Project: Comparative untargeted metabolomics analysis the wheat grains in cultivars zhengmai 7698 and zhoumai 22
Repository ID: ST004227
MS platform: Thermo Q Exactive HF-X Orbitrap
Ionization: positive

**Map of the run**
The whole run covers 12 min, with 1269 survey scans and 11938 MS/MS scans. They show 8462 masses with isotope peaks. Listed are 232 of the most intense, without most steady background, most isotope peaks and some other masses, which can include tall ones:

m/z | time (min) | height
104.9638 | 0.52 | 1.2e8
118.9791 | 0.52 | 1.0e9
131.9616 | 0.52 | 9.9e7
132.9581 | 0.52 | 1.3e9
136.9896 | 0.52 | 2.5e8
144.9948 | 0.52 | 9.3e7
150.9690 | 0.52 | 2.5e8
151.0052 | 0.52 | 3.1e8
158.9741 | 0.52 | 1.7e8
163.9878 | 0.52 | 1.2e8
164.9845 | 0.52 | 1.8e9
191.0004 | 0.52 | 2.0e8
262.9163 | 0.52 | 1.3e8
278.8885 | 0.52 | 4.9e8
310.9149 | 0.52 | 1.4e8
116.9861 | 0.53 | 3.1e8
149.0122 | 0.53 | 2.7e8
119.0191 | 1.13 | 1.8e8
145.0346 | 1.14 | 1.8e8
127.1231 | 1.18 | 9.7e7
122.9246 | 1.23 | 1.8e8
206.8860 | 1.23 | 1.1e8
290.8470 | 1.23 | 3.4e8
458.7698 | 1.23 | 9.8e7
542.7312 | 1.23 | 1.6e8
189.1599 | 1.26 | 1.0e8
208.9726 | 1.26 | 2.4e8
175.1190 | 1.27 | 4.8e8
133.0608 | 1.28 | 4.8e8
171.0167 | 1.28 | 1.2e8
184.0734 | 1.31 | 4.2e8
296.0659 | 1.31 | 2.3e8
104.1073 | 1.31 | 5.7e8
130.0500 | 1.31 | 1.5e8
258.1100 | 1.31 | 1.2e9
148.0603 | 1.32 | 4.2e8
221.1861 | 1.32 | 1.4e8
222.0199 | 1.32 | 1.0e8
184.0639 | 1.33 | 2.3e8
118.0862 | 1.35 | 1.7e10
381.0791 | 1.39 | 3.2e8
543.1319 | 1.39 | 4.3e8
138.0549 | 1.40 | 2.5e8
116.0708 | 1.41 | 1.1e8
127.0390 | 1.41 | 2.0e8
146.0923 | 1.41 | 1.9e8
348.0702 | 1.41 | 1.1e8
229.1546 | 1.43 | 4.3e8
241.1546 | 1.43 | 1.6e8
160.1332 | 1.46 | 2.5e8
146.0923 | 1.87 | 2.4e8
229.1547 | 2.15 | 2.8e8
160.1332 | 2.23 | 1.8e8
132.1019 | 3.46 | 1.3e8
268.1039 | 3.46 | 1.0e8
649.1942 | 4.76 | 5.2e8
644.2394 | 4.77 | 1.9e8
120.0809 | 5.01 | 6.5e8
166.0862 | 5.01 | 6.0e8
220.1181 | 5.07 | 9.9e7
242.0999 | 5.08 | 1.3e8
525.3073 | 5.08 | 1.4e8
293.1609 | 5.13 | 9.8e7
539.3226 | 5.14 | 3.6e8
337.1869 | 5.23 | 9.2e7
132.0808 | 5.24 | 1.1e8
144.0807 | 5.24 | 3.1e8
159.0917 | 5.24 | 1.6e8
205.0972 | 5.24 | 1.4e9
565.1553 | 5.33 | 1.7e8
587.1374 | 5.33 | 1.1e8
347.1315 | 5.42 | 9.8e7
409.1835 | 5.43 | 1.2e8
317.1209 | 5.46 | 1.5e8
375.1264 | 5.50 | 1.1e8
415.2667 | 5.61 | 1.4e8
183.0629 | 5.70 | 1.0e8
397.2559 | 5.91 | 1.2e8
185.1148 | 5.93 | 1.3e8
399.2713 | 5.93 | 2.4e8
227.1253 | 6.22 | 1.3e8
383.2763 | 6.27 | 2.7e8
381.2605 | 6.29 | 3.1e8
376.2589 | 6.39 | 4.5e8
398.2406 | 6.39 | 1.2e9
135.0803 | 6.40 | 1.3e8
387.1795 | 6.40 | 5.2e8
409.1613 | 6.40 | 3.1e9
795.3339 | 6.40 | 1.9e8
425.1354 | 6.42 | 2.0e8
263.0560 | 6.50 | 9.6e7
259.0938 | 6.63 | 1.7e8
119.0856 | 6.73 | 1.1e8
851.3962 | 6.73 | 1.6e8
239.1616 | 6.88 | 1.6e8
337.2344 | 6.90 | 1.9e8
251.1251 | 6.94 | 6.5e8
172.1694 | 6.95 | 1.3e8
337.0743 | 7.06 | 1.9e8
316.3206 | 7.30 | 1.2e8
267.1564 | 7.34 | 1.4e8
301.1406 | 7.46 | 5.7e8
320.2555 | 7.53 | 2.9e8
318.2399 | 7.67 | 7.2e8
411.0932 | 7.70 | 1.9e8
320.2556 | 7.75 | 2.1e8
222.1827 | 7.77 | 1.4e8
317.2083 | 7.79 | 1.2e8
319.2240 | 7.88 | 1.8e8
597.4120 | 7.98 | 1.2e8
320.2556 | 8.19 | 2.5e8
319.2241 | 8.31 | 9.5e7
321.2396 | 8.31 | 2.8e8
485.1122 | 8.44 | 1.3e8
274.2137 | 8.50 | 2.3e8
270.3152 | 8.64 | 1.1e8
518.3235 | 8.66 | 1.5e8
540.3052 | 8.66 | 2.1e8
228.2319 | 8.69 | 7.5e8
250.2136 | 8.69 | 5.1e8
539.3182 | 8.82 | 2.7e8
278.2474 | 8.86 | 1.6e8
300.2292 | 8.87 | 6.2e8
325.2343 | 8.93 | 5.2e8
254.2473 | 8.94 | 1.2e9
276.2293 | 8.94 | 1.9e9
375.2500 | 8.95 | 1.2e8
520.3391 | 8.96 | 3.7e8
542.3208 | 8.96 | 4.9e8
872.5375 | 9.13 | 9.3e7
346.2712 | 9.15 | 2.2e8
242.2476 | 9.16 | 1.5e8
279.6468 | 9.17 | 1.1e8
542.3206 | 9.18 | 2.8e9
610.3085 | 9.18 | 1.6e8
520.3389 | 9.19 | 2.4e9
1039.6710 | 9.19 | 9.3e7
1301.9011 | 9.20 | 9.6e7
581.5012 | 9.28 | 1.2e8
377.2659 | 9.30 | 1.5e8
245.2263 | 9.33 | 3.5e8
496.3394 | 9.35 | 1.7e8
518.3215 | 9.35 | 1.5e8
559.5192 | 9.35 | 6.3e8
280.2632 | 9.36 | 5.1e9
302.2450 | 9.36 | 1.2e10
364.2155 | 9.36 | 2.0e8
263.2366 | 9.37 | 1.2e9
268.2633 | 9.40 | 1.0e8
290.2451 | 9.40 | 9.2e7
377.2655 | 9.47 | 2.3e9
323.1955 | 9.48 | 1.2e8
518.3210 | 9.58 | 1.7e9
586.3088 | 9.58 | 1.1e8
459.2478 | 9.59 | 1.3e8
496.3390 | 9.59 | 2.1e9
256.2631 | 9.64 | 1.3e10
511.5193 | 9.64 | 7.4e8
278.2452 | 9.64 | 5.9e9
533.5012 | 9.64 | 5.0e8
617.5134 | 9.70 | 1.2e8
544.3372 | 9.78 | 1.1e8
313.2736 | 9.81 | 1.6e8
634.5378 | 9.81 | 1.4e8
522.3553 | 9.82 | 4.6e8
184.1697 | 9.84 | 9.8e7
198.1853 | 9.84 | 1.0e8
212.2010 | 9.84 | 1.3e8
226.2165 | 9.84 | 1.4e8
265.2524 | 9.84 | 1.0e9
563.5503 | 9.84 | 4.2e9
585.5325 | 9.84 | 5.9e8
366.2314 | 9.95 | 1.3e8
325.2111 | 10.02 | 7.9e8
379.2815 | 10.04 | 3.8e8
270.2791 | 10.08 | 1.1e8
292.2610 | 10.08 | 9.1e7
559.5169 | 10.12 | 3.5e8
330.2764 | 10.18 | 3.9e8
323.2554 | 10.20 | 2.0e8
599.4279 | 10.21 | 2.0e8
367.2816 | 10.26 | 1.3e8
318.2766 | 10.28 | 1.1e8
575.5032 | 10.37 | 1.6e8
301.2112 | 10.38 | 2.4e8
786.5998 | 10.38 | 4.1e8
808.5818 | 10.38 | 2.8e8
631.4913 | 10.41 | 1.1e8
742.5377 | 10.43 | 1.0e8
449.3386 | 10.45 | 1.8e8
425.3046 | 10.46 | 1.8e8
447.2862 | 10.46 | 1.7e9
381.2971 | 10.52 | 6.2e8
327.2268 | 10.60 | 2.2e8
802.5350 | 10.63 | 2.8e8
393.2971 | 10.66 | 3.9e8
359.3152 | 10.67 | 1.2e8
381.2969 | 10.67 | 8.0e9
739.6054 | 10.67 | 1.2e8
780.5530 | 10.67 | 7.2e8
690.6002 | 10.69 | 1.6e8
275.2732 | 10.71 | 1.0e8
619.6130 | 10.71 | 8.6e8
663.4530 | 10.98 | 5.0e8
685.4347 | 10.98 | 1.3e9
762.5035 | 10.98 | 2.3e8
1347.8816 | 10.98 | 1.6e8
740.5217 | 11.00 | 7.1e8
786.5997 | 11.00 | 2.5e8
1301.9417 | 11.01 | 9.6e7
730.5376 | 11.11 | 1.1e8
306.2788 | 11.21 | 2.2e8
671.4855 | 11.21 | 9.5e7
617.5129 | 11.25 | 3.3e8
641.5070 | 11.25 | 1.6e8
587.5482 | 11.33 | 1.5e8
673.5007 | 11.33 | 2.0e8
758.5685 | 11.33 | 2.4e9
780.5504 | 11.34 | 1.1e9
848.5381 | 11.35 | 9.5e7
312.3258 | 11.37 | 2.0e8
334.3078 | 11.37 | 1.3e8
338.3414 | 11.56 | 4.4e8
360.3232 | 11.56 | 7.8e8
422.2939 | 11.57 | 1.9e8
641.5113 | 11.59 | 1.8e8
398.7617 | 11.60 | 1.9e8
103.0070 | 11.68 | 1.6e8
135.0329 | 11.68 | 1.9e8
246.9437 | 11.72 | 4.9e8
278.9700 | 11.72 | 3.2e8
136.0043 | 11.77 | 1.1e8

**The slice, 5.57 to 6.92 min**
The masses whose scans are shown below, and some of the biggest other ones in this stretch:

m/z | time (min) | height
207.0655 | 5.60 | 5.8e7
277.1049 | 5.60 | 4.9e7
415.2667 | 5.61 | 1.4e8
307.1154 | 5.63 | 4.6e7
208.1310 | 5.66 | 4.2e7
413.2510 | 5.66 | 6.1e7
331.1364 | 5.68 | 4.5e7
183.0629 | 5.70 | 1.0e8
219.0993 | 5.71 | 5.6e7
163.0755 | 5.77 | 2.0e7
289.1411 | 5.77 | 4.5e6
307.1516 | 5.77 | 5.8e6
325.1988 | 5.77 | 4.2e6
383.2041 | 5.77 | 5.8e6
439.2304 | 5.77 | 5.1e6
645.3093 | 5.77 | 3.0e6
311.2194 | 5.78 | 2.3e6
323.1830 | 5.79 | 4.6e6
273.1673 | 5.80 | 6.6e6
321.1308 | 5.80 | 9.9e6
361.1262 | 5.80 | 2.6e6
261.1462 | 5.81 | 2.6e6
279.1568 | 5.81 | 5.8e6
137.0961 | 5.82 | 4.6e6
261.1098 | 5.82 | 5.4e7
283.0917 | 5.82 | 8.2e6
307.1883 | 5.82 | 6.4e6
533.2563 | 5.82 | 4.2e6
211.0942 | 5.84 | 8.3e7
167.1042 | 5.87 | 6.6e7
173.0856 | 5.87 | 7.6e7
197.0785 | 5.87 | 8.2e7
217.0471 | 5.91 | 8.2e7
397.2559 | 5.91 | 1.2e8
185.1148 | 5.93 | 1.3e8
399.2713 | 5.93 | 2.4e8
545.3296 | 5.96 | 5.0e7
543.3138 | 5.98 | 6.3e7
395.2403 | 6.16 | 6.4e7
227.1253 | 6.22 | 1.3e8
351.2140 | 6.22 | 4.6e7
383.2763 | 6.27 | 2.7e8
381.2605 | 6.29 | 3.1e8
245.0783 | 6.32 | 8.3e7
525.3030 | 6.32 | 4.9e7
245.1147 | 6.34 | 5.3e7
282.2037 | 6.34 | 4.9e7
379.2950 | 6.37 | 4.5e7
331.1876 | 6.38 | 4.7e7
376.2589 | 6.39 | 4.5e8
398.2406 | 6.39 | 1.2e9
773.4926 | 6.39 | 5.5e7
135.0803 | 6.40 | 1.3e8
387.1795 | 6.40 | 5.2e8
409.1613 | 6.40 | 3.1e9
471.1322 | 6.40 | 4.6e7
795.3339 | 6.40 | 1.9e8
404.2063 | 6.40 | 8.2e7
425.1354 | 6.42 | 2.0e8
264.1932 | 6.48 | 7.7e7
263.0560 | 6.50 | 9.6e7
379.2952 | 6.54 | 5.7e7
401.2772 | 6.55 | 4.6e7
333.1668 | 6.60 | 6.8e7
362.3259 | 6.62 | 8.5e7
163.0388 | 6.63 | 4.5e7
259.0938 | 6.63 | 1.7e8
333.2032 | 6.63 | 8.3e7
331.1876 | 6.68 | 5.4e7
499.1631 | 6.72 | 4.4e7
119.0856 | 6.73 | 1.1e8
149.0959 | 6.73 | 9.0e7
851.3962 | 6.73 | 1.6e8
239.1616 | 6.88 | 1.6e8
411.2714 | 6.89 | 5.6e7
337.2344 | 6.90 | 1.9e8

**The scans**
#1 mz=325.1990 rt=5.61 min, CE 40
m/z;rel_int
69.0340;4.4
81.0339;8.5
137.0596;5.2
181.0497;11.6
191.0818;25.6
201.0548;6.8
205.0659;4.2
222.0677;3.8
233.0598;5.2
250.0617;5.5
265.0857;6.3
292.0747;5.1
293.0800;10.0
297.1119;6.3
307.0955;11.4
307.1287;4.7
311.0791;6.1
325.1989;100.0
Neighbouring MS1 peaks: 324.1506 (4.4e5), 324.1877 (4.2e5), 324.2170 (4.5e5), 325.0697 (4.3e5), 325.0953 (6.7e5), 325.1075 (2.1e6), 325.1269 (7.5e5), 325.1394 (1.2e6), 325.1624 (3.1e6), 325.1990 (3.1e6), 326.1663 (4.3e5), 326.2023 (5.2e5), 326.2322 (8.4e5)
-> Fragments with one fitting formula: 81.0339 C5H5O+, 69.0340 C4H5O+. Formula: undetermined. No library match. The spectrum may be mixed.

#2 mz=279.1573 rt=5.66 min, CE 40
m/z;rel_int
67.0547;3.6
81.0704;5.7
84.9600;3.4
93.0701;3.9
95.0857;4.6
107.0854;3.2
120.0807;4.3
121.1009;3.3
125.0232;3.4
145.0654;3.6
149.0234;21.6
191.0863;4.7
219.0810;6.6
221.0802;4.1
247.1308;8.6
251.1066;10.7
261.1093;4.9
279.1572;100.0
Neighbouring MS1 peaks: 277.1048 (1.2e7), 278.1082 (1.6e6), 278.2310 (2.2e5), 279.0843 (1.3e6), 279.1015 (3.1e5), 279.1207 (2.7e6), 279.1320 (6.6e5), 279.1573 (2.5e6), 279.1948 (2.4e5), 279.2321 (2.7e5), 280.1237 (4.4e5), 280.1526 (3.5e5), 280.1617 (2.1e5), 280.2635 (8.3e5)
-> Precursor loses CH4O to 247.1308. Fragments with one fitting formula: 121.1009 C9H13+, 120.0807 C8H10N+, 107.0854 C8H11+, 95.0857 C7H11+, 93.0701 C7H9+, 81.0704 C6H9+, 67.0547 C5H7+. Possible markers: 120.0807 (phenylalanine immonium). Formula: undetermined. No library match. The spectrum may be mixed.

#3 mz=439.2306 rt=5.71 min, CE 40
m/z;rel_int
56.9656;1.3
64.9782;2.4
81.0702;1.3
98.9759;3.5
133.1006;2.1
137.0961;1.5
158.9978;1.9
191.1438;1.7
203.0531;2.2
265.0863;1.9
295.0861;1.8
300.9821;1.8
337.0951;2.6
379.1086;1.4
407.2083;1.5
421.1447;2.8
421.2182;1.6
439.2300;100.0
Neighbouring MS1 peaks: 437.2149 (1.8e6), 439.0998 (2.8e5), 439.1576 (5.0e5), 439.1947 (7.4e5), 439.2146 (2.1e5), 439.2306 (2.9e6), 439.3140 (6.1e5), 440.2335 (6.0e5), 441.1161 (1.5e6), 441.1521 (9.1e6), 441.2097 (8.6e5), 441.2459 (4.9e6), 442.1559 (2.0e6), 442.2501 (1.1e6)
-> Fragments with one fitting formula: 81.0702 C6H9+. Formula: undetermined. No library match.

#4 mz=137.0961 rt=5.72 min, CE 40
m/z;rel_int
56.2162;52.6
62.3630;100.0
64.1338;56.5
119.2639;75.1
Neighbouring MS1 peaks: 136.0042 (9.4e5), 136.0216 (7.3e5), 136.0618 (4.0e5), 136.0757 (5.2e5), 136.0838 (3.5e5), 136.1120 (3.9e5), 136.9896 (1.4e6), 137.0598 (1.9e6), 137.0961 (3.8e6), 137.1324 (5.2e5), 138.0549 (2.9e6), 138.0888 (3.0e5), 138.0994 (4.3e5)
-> Composition C9H13O+; not identified further. Possibly formed in the source. Much of the strong signal is not assigned to this ion. The spectrum may be mixed.

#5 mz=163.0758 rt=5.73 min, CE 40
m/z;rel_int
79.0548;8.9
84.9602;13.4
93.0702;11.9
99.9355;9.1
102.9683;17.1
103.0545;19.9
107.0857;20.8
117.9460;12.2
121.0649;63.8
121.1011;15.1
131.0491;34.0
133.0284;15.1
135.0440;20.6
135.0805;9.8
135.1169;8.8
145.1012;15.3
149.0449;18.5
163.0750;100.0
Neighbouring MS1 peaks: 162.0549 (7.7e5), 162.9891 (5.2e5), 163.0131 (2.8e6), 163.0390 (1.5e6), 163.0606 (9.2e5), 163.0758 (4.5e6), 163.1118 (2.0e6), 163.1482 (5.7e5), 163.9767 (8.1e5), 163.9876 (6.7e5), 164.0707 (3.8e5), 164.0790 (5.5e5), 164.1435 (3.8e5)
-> Composition C10H11O2+; not identified further.
Peak assignments:
79.0548 C6H7+ (C4H4O2 lost)
93.0702 C7H9+ (C3H2O2 lost)
103.0545 C8H7+ (C2H4O2 lost)
107.0857 C8H11+ (C2O2 lost)
121.0649 C8H9O+ (C2H2O lost)
131.0491 C9H7O+ (CH4O lost)
133.0284 C8H5O2+ (C2H6 lost)
135.0440 C8H7O2+ (C2H4 lost)
135.0805 C9H11O+ (CO lost)
163.0750 precursor

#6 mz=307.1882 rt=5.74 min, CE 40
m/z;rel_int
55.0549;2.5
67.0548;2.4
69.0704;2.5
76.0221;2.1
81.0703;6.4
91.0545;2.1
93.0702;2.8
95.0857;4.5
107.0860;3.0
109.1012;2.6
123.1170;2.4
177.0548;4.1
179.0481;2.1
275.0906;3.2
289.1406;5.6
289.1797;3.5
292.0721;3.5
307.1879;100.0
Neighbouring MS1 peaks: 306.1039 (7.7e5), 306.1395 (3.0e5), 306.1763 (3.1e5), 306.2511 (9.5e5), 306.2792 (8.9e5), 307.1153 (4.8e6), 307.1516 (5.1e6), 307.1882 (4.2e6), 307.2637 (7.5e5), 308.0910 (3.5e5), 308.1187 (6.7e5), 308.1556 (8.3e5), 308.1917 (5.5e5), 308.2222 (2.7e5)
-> Best ion formula, uncertain: C16H28NaO4+. The call may need more than this one scan. The spectrum may be mixed.
Peak assignments:
55.0549 C4H7+
67.0548 C5H7+
69.0704 C5H9+
81.0703 C6H9+
91.0545 C7H7+
93.0702 C7H9+
95.0857 C7H11+
107.0860 C8H11+
109.1012 C8H13+
123.1170 C9H15+
289.1797 C16H26NaO3+ (H2O lost)
307.1879 precursor

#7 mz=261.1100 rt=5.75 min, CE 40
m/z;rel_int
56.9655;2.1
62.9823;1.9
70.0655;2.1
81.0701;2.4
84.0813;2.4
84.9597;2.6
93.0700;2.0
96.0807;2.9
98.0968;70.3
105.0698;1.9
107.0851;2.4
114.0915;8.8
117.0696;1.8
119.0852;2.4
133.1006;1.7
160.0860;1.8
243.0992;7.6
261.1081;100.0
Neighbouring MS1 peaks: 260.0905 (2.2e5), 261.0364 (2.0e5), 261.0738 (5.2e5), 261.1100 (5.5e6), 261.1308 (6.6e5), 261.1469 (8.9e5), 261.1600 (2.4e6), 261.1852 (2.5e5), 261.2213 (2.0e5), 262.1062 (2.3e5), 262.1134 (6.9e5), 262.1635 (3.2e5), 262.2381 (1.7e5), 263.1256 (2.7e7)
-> Precursor loses H2O to 243.0992. Fragments with one fitting formula: 98.0968 C6H12N+. Formula: undetermined. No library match.

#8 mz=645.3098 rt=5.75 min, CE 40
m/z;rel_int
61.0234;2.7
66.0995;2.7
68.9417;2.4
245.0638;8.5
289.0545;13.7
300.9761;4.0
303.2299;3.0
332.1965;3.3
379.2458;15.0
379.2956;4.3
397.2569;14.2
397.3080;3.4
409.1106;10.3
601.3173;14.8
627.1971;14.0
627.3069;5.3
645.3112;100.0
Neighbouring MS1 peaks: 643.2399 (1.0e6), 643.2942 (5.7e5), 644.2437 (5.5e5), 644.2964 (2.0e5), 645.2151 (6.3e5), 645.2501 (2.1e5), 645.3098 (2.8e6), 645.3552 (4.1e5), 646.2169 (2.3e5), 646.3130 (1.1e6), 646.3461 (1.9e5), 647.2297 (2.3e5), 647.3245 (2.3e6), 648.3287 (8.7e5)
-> Formula candidates: C34H44F3N4O3S+, score 0.11. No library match.

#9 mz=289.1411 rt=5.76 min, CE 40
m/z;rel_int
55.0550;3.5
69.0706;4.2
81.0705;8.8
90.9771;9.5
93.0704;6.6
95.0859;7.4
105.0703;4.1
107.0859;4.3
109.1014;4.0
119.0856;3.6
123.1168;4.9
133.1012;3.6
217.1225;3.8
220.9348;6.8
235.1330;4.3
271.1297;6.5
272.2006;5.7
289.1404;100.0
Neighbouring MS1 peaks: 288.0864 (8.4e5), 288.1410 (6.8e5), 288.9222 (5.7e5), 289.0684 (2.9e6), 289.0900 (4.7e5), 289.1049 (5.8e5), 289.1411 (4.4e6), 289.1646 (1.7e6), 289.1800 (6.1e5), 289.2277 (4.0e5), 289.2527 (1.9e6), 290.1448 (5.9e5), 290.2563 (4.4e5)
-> C15H22NaO4+; most likely C15H22O4 as [M+Na]+. No structure assigned. The spectrum may be mixed.
Peak assignments:
55.0550 C4H7+
69.0706 C5H9+
81.0705 C6H9+
93.0704 C7H9+
95.0859 C7H11+
105.0703 C8H9+
107.0859 C8H11+
109.1014 C8H13+
119.0856 C9H11+
123.1168 C9H15+
133.1012 C10H13+
217.1225 C14H17O2+
235.1330 C14H19O3+ (CH3NaO lost)
289.1404 precursor

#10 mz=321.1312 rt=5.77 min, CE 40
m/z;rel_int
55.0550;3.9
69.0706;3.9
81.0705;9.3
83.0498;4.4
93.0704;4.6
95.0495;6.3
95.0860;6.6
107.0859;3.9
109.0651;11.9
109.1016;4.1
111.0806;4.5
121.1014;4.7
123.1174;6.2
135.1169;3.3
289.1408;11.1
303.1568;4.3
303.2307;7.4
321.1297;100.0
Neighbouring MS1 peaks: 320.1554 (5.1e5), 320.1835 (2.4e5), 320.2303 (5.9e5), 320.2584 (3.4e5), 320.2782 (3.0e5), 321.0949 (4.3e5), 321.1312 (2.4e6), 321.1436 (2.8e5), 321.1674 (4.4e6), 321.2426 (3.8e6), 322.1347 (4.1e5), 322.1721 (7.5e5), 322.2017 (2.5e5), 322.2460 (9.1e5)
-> C15H22NaO6+; most likely C15H22O6 as [M+Na]+. No structure assigned. The spectrum may be mixed.
Peak assignments:
55.0550 C4H7+
69.0706 C5H9+
81.0705 C6H9+
83.0498 C5H7O+
93.0704 C7H9+
95.0495 C6H7O+
95.0860 C7H11+
107.0859 C8H11+
109.0651 C7H9O+
109.1016 C8H13+
111.0806 C7H11O+
121.1014 C9H13+
123.1174 C9H15+
135.1169 C10H15+
321.1297 precursor

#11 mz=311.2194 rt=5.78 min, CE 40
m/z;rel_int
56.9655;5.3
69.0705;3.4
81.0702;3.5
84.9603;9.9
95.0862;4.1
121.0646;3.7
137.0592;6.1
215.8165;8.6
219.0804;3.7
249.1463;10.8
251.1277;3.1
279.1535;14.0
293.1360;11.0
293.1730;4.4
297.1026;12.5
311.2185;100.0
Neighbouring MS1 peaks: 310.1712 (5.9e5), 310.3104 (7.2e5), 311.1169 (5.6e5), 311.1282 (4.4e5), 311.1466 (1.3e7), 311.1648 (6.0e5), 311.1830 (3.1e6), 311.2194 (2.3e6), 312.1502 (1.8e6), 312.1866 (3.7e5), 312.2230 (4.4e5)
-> Best ion formula, uncertain: C16H32NaO4+. Possibly formed in the source. The spectrum may be mixed.

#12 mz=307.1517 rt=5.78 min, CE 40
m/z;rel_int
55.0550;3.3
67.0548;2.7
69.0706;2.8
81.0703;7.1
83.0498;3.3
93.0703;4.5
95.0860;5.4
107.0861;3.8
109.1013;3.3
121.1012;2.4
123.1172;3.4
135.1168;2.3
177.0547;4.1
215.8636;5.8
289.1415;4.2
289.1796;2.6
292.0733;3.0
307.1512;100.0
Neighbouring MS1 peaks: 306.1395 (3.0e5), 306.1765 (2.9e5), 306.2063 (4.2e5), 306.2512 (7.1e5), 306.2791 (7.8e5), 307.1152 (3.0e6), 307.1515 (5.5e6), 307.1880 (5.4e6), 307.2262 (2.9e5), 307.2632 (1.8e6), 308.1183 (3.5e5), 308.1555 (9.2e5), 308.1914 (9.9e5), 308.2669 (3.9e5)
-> C15H24NaO5+; most likely C15H24O5 as [M+Na]+. No structure assigned.
Peak assignments:
55.0550 C4H7+
67.0548 C5H7+
69.0706 C5H9+
81.0703 C6H9+
83.0498 C5H7O+
93.0703 C7H9+
95.0860 C7H11+
107.0861 C8H11+
109.1013 C8H13+
121.1012 C9H13+
123.1172 C9H15+
135.1168 C10H15+
289.1415 C15H22NaO4+ (H2O lost)
307.1512 precursor

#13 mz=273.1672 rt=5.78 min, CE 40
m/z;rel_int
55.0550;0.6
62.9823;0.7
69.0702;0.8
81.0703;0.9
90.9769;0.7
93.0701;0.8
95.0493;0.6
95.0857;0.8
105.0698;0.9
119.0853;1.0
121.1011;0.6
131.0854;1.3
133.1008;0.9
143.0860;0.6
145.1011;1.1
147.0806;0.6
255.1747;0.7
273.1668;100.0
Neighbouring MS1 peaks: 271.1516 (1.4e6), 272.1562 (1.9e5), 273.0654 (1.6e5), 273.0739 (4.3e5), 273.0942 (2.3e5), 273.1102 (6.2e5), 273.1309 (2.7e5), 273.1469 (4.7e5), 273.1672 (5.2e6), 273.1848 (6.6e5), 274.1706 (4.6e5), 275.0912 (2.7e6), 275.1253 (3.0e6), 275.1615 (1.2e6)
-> Best ion formula, uncertain: C18H23O2+. The selected precursor is its M+2 isotope peak.

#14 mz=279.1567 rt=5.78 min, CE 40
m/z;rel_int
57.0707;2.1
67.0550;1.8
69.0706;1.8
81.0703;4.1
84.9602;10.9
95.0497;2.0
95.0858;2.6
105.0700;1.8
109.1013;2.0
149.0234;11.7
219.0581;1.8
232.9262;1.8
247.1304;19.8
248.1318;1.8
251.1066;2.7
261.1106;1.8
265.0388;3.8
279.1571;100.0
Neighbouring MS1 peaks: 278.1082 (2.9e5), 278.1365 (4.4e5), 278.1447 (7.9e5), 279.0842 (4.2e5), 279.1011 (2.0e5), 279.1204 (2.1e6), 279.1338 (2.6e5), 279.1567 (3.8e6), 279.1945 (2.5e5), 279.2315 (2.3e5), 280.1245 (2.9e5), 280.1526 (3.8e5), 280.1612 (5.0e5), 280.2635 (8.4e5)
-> Best ion formula, uncertain: C14H24NaO4+.
Peak assignments:
57.0707 C4H9+
67.0550 C5H7+
69.0706 C5H9+
81.0703 C6H9+
95.0497 C6H7O+
95.0858 C7H11+
105.0700 C8H9+
109.1013 C8H13+
247.1304 C13H20NaO3+ (CH4O lost)
279.1571 precursor

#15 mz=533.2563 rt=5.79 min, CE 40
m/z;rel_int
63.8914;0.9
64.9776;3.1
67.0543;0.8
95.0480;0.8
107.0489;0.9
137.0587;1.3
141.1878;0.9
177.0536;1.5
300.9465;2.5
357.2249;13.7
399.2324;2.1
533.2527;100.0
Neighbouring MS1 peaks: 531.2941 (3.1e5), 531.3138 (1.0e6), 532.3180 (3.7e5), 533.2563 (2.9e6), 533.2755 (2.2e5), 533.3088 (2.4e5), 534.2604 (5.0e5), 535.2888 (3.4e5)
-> Precursor loses C6H8O6 to 357.2249. Fragments with one fitting formula: 67.0543 C5H7+. Formula: undetermined. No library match.

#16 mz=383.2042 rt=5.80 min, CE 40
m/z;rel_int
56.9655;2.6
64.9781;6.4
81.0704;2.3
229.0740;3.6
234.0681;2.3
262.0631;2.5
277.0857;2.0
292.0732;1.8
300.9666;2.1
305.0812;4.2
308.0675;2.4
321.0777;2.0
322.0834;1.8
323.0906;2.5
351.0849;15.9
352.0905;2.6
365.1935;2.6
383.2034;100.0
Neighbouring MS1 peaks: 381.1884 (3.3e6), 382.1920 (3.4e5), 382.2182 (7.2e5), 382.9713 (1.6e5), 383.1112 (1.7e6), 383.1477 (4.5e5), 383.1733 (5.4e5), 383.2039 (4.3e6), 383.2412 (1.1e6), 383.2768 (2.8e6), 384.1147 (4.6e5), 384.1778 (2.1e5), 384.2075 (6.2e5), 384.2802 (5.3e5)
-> Best ion formula, uncertain: C18H32NaO7+. Another ion of the same compound would help confirm this. The spectrum may be mixed.

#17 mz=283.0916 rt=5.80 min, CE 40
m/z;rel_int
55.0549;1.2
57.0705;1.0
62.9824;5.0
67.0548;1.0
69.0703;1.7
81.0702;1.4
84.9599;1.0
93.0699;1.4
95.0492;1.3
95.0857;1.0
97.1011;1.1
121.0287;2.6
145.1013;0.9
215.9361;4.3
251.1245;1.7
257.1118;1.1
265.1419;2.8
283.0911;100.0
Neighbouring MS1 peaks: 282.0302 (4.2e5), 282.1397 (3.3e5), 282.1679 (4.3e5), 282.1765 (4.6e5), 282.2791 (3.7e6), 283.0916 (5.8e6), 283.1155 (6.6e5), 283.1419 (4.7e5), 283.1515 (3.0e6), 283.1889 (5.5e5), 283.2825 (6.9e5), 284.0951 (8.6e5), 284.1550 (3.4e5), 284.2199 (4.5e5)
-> Fragments with one fitting formula: 97.1011 C7H13+, 95.0857 C7H11+, 93.0699 C7H9+, 81.0702 C6H9+, 69.0703 C5H9+, 67.0548 C5H7+, 57.0705 C4H9+, 55.0549 C4H7+. Formula: undetermined. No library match. The spectrum may be mixed.

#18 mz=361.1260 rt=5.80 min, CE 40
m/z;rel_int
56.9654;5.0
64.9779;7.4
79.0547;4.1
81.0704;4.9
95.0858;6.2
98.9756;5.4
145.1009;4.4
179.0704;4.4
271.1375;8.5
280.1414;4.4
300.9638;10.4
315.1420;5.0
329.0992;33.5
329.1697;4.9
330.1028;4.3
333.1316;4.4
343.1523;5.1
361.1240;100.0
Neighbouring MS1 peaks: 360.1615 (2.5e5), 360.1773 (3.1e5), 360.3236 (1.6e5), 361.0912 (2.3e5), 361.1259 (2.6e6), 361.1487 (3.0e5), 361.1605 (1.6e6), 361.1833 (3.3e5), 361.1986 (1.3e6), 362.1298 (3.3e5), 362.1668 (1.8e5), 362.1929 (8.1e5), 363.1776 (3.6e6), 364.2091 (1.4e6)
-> Fragments with one fitting formula: 145.1009 C11H13+, 95.0858 C7H11+, 81.0704 C6H9+, 79.0547 C6H7+. Formula: undetermined. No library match. The spectrum may be mixed.

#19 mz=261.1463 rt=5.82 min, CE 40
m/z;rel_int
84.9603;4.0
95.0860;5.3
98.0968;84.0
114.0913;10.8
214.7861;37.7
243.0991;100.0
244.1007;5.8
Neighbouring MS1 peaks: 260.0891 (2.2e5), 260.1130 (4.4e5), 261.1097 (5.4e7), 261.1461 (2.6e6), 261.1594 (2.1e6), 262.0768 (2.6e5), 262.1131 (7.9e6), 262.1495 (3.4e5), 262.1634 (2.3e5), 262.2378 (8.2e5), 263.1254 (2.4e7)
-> Best ion formula, uncertain: C14H22NaO3+. Another ion of the same compound would help confirm this. The spectrum may be mixed.

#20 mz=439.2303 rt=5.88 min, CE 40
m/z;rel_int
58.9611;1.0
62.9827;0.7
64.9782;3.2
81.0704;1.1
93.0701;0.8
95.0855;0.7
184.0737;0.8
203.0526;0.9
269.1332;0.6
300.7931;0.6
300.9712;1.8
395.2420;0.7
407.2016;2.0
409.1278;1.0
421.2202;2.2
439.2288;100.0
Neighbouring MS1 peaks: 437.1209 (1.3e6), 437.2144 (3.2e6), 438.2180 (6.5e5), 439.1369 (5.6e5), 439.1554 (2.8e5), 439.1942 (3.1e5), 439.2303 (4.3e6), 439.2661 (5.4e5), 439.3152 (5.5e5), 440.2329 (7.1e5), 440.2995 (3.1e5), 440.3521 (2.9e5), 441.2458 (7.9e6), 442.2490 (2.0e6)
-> Best ion formula, uncertain: C21H36NaO8+.

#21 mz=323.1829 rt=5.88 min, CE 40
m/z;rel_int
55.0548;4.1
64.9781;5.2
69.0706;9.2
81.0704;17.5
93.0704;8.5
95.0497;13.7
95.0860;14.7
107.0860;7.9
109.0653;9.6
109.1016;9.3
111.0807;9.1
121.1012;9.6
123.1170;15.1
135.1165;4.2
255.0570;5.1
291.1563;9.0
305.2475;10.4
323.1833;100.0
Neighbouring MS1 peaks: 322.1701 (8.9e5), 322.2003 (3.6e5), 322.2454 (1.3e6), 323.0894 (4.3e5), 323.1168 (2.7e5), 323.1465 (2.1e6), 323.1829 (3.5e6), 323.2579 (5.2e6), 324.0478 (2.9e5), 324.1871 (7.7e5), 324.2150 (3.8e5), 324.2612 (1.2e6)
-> Best ion formula, uncertain: C16H28NaO5+. Another ion of the same compound would help confirm this. The spectrum may be mixed.
Peak assignments:
55.0548 C4H7+
69.0706 C5H9+
81.0704 C6H9+
93.0704 C7H9+
95.0497 C6H7O+
95.0860 C7H11+
107.0860 C8H11+
109.0653 C7H9O+
109.1016 C8H13+
111.0807 C7H11O+
121.1012 C9H13+
123.1170 C9H15+
135.1165 C10H15+
291.1563 C15H24NaO4+ (CH4O lost)
323.1833 precursor

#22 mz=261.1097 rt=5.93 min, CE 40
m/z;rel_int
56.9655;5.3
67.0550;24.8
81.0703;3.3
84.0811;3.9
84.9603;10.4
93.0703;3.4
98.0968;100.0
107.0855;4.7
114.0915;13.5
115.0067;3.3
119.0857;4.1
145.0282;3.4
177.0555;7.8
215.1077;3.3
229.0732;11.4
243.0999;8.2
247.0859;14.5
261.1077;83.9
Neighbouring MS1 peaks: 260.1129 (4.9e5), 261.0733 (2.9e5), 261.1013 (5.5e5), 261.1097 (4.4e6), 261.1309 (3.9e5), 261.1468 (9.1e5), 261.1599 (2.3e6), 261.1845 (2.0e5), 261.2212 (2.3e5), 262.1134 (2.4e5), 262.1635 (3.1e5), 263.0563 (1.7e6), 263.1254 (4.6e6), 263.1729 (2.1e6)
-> Fragments with one fitting formula: 98.0968 C6H12N+, 67.0550 C5H7+. Formula: undetermined. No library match. The spectrum may be mixed.

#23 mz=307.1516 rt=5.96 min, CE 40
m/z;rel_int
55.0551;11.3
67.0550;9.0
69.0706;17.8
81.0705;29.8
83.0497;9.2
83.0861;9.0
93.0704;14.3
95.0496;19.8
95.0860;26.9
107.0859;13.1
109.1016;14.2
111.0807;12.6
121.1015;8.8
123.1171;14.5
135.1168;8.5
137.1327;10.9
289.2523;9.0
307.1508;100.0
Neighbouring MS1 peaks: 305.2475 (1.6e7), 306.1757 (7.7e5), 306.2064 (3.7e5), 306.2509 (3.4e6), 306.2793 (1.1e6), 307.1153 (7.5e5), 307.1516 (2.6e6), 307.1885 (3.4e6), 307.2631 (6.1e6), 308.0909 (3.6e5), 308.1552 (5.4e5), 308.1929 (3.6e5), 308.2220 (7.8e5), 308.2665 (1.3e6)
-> C15H24NaO5+; most likely C15H24O5 as [M+Na]+. No structure assigned. The spectrum may be mixed.
Peak assignments:
55.0551 C4H7+
67.0550 C5H7+
69.0706 C5H9+
81.0705 C6H9+
83.0497 C5H7O+
83.0861 C6H11+
93.0704 C7H9+
95.0496 C6H7O+
95.0860 C7H11+
107.0859 C8H11+
109.1016 C8H13+
111.0807 C7H11O+
121.1015 C9H13+
123.1171 C9H15+
135.1168 C10H15+
137.1327 C10H17+
307.1508 precursor
Ranked candidates for C15H24O5 [M+Na]+:
Dihydroartemisinin, CC1CCC2C(C)C(O)OC3OC4(C)CCC1C32OO4 0.08
CC1CCC2C(C)C(O)OC3OCC4(C)CC1C32OO4 0.03
none of these 0.89

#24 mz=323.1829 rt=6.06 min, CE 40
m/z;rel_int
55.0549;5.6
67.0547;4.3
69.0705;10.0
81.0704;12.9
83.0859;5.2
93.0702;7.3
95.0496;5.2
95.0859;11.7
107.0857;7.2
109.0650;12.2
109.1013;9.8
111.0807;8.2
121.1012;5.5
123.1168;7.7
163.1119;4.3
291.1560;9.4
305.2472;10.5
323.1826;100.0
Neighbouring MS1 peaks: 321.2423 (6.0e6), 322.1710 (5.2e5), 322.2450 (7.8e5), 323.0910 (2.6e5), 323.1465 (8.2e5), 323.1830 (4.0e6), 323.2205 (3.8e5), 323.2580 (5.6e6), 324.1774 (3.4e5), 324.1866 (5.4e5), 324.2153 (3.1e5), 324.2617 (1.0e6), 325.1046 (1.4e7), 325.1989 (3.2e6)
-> Best ion formula, uncertain: C16H28NaO5+. Another ion of the same compound would help confirm this. The spectrum may be mixed.
Peak assignments:
55.0549 C4H7+
67.0547 C5H7+
69.0705 C5H9+
81.0704 C6H9+
83.0859 C6H11+
93.0702 C7H9+
95.0496 C6H7O+
95.0859 C7H11+
107.0857 C8H11+
109.0650 C7H9O+
109.1013 C8H13+
111.0807 C7H11O+
121.1012 C9H13+
123.1168 C9H15+
163.1119 C11H15O+
291.1560 C15H24NaO4+ (CH4O lost)
323.1826 precursor

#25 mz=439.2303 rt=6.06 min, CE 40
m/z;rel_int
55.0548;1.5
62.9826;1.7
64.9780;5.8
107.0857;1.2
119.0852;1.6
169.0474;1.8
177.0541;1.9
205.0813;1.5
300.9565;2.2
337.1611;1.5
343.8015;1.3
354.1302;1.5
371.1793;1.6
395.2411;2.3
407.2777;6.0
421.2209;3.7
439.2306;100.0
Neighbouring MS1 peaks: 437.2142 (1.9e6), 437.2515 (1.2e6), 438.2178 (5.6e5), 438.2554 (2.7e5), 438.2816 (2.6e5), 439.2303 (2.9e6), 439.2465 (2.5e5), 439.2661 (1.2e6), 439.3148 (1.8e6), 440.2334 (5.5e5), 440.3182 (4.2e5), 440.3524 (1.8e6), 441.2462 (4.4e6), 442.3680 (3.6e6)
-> Best ion formula, uncertain: C21H36NaO8+. A better scan would help confirm this. The spectrum may be mixed.

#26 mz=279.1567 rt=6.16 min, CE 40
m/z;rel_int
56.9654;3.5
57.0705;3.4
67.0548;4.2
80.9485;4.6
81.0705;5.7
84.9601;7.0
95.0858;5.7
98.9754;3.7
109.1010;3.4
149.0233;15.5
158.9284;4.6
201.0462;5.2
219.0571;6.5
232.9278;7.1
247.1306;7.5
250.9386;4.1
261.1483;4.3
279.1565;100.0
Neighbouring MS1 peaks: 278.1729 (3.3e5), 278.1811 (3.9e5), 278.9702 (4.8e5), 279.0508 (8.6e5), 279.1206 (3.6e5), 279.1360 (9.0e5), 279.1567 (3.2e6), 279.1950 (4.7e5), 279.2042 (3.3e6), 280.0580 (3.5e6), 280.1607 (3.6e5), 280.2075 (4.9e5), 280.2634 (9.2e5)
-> Best ion formula, uncertain: C14H24NaO4+. The call may need more than this one scan. The spectrum may be mixed.

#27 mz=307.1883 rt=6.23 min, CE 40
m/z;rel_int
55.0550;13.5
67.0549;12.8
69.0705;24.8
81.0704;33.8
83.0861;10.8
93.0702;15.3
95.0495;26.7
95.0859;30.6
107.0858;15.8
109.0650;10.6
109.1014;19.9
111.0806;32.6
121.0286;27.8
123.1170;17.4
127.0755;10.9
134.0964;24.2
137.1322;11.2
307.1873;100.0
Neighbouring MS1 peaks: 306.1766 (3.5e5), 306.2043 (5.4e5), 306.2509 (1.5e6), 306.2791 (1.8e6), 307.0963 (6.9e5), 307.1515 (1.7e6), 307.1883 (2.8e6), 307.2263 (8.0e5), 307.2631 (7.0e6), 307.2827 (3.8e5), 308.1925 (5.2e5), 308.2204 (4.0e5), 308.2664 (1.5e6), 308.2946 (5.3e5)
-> Fragments with one fitting formula: 137.1322 C10H17+, 134.0964 C9H12N+, 123.1170 C9H15+, 109.1014 C8H13+, 107.0858 C8H11+, 95.0859 C7H11+, 95.0495 C6H7O+, 93.0702 C7H9+, 83.0861 C6H11+, 81.0704 C6H9+, 69.0705 C5H9+, 67.0549 C5H7+, 55.0550 C4H7+. Formula: undetermined. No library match. The spectrum may be mixed.

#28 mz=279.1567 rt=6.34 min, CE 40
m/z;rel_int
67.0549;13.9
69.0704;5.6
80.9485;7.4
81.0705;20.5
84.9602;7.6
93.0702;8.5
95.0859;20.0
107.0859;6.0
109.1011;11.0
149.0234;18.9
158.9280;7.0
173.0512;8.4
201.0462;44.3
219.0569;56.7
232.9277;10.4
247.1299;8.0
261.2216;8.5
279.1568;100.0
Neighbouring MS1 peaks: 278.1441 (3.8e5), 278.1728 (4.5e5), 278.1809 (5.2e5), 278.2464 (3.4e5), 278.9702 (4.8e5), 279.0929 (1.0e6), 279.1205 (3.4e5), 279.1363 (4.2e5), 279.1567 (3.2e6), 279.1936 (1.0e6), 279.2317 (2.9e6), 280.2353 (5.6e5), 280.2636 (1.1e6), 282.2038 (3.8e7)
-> Best ion formula, uncertain: C14H24NaO4+. The call may need more than this one scan. The spectrum may be mixed.

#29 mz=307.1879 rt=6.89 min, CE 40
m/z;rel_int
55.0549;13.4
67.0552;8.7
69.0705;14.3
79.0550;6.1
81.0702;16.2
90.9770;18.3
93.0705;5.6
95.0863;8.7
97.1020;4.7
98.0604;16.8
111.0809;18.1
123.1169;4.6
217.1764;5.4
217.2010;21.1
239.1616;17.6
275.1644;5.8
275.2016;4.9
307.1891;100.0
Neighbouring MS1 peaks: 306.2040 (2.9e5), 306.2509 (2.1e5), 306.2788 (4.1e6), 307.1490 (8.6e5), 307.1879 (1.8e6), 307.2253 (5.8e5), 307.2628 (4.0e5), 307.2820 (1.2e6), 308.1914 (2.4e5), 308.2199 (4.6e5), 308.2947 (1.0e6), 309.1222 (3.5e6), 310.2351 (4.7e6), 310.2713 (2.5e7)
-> Best ion formula, uncertain: C16H28NaO4+. A better scan would help confirm this. The spectrum may be mixed.
Peak assignments:
55.0549 C4H7+
67.0552 C5H7+
69.0705 C5H9+
79.0550 C6H7+
81.0702 C6H9+
93.0705 C7H9+
95.0863 C7H11+
97.1020 C7H13+
111.0809 C7H11O+
123.1169 C9H15+
239.1616 C12H24NaO3+ (C4H4O lost)
307.1891 precursor

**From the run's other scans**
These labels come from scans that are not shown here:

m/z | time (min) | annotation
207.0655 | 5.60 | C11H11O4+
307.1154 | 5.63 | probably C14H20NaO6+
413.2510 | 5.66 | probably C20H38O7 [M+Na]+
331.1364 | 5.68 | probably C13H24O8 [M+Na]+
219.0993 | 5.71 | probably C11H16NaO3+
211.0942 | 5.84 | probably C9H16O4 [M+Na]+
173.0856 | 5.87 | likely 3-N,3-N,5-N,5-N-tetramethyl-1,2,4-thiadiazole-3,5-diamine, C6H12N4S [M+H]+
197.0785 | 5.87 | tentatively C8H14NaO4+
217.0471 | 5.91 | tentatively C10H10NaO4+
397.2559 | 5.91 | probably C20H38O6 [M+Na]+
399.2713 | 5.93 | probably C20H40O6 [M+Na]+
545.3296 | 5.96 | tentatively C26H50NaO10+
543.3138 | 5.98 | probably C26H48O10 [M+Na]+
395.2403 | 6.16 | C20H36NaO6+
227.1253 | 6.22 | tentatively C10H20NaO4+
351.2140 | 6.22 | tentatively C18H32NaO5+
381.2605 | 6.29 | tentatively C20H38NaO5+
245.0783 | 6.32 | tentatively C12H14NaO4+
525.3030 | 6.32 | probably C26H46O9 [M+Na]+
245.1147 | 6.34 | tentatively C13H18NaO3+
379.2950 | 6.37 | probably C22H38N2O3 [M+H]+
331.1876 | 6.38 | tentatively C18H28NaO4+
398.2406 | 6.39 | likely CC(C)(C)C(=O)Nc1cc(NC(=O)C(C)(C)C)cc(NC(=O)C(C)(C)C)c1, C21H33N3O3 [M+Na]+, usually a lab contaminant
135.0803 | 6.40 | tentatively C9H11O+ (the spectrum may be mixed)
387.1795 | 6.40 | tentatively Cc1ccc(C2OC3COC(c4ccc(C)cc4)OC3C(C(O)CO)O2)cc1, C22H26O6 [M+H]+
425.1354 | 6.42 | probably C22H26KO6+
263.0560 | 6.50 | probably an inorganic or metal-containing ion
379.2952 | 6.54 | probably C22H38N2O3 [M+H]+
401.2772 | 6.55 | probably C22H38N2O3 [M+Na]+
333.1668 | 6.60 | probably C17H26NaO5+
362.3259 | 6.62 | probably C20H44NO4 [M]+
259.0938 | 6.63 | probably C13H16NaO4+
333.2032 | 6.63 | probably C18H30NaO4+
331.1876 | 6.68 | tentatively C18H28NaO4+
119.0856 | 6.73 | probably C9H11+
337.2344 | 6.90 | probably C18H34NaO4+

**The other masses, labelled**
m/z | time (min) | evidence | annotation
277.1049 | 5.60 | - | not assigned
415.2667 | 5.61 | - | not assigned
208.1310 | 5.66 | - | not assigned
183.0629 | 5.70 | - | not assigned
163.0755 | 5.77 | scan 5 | C10H11O2+
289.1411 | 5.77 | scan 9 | probably C15H22O4 [M+Na]+ (the spectrum may be mixed)
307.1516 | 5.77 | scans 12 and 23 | probably C15H24O5 [M+Na]+
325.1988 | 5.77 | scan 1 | not assigned
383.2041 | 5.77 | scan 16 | tentatively C18H32NaO7+ (the spectrum may be mixed)
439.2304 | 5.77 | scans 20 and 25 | tentatively C21H36NaO8+
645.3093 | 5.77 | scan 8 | not assigned
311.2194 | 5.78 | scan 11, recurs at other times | tentatively C16H32NaO4+ (the spectrum may be mixed) (perhaps background, or a peak's tail)
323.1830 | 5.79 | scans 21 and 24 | tentatively C16H28NaO5+ (the spectrum may be mixed)
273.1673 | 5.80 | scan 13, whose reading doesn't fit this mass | not assigned
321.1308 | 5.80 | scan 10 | probably C15H22O6 [M+Na]+ (the spectrum may be mixed)
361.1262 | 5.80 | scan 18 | not assigned
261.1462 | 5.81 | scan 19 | tentatively C14H22NaO3+ (the spectrum may be mixed)
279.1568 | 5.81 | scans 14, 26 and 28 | tentatively C14H24NaO4+
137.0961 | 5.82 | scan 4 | probably C9H13O+ (the spectrum may be mixed)
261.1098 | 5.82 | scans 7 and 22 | not assigned
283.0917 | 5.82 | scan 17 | not assigned
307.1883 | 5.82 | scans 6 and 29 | tentatively C16H28NaO4+ (the spectrum may be mixed)
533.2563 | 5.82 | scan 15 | not assigned
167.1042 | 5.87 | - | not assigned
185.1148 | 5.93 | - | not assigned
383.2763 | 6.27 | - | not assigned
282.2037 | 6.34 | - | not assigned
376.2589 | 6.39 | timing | probably [M+H]+ of the molecule that gives 398.2406 (C21H33N3O3), usually a lab contaminant
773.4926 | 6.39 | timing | probably [2M+Na]+ of the molecule that gives 398.2406 (C21H33N3O3), usually a lab contaminant
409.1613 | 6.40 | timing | probably [M+Na]+ of the molecule that gives 387.1795 (C22H26O6)
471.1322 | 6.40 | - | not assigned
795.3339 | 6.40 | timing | probably [2M+Na]+ of the molecule that gives 387.1795 (C22H26O6)
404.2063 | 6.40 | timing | probably [M+NH4]+ of the molecule that gives 387.1795 (C22H26O6)
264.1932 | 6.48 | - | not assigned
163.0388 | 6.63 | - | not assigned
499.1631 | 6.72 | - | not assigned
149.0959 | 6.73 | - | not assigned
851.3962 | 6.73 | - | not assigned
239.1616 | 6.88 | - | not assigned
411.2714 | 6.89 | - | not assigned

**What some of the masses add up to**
- At 6.39 min, 3 masses probably come from one molecule, likely CC(C)(C)C(=O)Nc1cc(NC(=O)C(C)(C)C)cc(NC(=O)C(C)(C)C)c1 (C21H33N3O3), usually a lab contaminant: 398.2406 [M+Na]+, 376.2589 [M+H]+ and 773.4926 [2M+Na]+.
- At 6.40 min, 4 masses probably come from one molecule, tentatively Cc1ccc(C2OC3COC(c4ccc(C)cc4)OC3C(C(O)CO)O2)cc1 (C22H26O6): 387.1795 [M+H]+, 409.1613 [M+Na]+, 404.2063 [M+NH4]+ and 795.3339 [2M+Na]+.